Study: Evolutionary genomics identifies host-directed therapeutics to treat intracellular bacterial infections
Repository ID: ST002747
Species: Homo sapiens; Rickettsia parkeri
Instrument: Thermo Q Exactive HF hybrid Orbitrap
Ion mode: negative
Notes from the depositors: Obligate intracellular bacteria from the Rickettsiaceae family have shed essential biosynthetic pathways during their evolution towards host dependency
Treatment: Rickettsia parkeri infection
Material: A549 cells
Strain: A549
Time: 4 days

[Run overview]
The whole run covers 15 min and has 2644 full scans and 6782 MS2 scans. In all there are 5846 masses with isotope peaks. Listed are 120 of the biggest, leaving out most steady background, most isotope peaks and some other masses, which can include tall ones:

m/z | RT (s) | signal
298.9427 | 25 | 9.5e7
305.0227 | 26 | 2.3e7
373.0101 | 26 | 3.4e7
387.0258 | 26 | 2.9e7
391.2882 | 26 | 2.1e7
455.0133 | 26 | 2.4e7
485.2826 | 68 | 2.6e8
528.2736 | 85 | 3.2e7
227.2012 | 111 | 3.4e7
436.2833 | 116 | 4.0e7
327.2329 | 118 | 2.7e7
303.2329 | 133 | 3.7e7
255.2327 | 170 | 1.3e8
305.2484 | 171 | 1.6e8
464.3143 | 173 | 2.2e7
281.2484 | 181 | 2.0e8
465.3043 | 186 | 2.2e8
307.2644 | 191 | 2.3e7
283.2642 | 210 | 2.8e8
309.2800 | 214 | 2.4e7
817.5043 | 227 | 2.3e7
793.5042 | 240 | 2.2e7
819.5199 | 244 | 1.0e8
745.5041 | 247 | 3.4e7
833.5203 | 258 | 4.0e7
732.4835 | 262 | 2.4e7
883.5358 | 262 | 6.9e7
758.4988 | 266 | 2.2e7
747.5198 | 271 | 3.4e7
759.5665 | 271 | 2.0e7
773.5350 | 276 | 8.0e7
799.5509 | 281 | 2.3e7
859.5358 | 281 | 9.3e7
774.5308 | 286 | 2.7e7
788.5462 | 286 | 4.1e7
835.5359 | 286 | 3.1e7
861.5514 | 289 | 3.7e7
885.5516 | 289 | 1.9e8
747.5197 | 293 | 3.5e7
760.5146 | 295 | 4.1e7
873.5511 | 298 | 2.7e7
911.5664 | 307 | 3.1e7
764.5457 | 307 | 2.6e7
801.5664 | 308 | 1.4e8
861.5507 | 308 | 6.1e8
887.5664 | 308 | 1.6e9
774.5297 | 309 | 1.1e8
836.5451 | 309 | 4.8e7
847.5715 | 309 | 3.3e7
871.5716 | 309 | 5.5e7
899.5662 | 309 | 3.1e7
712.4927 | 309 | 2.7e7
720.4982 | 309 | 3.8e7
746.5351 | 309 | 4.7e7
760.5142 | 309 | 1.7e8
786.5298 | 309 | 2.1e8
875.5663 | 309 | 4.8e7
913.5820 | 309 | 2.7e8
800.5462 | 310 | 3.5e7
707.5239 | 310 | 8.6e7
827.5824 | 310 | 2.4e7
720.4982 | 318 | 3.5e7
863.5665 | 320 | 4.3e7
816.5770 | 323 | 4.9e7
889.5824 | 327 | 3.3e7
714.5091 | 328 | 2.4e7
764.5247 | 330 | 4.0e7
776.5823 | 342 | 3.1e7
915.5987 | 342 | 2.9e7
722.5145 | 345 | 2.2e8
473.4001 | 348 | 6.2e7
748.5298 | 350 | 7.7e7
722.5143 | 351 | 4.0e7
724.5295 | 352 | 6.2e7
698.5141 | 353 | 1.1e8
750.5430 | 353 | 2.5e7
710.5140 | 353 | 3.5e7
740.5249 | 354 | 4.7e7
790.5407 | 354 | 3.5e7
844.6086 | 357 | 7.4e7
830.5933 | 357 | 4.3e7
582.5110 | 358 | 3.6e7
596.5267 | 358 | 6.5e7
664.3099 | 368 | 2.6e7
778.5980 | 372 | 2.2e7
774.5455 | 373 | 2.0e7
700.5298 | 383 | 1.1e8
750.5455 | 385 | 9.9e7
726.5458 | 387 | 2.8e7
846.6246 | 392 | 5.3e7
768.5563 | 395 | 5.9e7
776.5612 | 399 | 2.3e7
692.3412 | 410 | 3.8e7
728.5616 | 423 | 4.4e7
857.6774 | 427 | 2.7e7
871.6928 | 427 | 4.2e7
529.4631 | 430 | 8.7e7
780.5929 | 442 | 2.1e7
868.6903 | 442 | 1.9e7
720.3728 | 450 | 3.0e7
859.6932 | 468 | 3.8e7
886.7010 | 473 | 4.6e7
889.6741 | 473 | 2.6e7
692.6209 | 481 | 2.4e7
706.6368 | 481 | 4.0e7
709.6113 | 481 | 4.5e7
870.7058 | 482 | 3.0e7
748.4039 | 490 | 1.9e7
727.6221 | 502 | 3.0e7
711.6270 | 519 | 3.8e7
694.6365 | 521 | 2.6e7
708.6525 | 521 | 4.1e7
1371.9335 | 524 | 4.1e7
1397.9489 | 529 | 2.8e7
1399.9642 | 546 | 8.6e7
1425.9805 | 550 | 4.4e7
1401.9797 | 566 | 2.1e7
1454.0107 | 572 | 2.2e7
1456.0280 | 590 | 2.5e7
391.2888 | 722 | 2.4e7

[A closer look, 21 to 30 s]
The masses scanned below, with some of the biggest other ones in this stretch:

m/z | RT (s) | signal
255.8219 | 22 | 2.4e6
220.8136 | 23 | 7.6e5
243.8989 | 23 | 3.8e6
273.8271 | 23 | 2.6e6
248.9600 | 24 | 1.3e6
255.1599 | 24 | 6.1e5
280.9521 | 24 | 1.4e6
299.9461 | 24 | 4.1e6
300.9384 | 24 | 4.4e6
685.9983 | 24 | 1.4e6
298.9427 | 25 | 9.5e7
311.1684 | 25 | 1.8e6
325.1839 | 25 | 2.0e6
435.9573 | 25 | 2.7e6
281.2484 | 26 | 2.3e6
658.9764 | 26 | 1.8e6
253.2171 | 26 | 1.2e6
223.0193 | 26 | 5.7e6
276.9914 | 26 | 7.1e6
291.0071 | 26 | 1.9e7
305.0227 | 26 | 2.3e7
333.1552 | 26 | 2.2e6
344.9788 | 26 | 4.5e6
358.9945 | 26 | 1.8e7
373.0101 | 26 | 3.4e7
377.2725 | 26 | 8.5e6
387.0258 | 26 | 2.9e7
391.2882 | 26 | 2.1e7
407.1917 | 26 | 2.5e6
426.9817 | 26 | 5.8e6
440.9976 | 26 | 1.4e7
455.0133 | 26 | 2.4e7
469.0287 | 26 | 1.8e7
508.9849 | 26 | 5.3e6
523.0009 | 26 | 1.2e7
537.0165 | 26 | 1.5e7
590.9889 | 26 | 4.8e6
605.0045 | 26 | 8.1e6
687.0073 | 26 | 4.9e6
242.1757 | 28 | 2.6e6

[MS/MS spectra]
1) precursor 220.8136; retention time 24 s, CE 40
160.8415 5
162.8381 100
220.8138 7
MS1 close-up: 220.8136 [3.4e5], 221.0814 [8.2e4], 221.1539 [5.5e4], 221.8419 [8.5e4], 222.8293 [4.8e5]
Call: Likely inorganic or metal-containing ion.

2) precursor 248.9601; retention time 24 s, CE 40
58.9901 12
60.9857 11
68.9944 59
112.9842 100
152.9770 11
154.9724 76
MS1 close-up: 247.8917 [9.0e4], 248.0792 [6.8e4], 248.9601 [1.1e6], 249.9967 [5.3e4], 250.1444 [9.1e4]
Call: Likely inorganic or metal-containing ion.

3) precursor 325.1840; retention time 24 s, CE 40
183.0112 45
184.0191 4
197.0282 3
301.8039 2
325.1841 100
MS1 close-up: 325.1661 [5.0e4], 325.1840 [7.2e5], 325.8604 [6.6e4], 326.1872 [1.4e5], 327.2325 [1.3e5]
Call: [M-H]- of C18H30O3S; a weak lead is 4-dodecan-6-ylbenzenesulfonic acid, CCCCCCC(CCCCC)c1ccc(S(=O)(=O)O)cc1 or something close to it.
Peaks: 183.0112 C8H7O3S- (loss of C10H22); 197.0282 C9H9O3S- (loss of C9H20); 325.1841 C18H29O3S- (precursor)

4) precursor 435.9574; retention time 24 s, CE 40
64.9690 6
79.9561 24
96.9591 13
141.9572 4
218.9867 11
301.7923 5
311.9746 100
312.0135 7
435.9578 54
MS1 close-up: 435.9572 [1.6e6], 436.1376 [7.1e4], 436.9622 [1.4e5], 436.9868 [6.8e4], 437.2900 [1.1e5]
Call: Likely inorganic or metal-containing ion.

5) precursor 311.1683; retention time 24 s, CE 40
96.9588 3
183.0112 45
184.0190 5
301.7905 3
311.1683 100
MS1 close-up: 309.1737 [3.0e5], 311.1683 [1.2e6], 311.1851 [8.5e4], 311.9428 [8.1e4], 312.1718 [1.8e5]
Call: C17H27O3S-; most likely C17H28O3S as [M-H]-. No structure assigned. This scan alone may not settle the call.
Chance of each structure for C17H28O3S [M-H]-: 4-undecan-6-ylbenzenesulfonic acid, CCCCCC(CCCCC)c1ccc(S(=O)(=O)O)cc1 6%; 4-undecan-3-ylbenzenesulfonic acid, CCCCCCCCC(CC)c1ccc(S(=O)(=O)O)cc1 3%; C11-LAS, CCCCCCC(CCCC)c1ccc(S(=O)(=O)O)cc1 3%; none of these 88%
Peaks: 183.0112 C8H7O3S- (loss of C9H20); 184.0190 C8H8O3S-•; 311.1683 C17H27O3S- (precursor)

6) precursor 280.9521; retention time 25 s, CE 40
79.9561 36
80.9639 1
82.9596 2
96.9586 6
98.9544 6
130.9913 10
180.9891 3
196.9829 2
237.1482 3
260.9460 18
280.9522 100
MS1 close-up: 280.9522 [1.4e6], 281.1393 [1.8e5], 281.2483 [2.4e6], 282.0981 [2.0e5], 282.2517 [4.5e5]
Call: Likely inorganic or metal-containing ion. The spectrum may be mixed.

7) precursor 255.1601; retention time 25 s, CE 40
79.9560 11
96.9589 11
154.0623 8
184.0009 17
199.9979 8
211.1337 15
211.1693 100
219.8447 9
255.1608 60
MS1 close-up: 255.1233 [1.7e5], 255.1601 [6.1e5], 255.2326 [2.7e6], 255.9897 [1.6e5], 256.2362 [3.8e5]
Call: Tentative composition C14H23O4-. This scan alone may not settle the call. The spectrum may be mixed.
Peaks: 211.1337 C12H19O3- (loss of C2H4O); 211.1693 C13H23O2- (loss of CO2); 255.1608 C14H23O4- (precursor)

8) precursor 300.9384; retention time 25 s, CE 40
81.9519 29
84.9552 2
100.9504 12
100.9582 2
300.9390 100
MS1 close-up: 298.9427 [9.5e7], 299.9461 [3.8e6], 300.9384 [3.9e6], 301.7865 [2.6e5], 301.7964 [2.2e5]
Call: Likely inorganic or metal-containing ion.

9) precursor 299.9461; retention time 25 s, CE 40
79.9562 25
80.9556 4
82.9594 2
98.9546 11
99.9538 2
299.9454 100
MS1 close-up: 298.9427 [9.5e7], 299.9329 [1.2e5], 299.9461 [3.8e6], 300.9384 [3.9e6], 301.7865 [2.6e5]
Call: Likely inorganic or metal-containing ion.

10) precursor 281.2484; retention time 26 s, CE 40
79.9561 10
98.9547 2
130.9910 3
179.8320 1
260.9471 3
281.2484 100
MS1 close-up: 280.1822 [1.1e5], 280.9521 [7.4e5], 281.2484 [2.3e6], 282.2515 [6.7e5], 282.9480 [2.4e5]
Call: Tentative composition C18H33O2-. This scan alone may not settle the call.

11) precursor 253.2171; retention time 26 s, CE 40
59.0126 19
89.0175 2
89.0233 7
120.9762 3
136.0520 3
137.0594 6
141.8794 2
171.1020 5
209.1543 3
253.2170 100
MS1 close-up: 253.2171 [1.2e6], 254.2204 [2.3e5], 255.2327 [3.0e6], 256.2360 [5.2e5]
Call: Composition C16H29O2-; not identified further. This scan alone may not settle the call.

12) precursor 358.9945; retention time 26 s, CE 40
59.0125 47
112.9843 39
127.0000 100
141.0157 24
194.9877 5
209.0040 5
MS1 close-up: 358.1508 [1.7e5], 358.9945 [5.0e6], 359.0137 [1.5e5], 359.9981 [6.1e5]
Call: Probably not a sample metabolite as such: salt cluster ion, C8H9O8F3Na3-.

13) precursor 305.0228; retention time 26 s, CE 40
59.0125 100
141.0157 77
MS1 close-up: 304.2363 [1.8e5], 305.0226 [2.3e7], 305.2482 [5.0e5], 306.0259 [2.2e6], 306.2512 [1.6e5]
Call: Probably not a sample metabolite as such: salt cluster ion, C8H12O8Na3-.

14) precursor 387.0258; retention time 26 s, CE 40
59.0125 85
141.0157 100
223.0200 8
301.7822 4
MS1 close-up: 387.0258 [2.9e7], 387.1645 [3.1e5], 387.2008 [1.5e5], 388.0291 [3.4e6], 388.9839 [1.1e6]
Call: Probably not a sample metabolite as such: salt cluster ion, C10H15O10Na4-.

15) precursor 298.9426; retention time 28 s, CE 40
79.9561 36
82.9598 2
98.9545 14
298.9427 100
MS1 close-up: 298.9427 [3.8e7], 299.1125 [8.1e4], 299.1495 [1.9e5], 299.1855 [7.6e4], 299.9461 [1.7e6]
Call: Likely inorganic or metal-containing ion.

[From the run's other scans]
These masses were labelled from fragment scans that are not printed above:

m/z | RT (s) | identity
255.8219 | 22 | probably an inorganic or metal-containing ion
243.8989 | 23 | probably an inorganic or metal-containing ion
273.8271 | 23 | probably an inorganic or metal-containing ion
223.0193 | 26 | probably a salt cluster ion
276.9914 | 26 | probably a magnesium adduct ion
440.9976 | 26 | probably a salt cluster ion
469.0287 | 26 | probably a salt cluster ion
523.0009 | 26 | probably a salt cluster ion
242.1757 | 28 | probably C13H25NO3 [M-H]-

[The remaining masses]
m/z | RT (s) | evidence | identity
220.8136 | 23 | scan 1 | probably an inorganic or metal-containing ion
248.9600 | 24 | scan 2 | probably an inorganic or metal-containing ion
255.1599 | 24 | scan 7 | tentatively C14H23O4- (the spectrum may be mixed)
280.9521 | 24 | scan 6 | probably an inorganic or metal-containing ion
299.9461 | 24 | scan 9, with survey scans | probably an isotope peak of 298.9427
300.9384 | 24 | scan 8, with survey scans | probably an isotope peak of 298.9427
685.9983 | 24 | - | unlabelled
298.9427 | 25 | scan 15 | probably an inorganic or metal-containing ion
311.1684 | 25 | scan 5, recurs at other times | probably C17H28O3S [M-H]- (perhaps background, or a peak's tail)
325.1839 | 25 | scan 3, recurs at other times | tentatively 4-dodecan-6-ylbenzenesulfonic acid or an isomer, C18H30O3S [M-H]-, usually a lab contaminant (perhaps background, or a peak's tail)
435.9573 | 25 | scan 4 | probably an inorganic or metal-containing ion
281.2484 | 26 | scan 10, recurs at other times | tentatively C18H33O2- (perhaps background, or a peak's tail)
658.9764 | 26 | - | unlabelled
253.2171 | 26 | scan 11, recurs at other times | probably C16H29O2- (perhaps background, or a peak's tail)
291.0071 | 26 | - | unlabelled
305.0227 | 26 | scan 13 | probably a salt cluster ion
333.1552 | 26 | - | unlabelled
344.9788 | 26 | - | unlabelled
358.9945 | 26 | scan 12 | probably a salt cluster ion
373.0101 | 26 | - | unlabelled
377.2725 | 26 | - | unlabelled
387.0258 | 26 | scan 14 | probably a salt cluster ion
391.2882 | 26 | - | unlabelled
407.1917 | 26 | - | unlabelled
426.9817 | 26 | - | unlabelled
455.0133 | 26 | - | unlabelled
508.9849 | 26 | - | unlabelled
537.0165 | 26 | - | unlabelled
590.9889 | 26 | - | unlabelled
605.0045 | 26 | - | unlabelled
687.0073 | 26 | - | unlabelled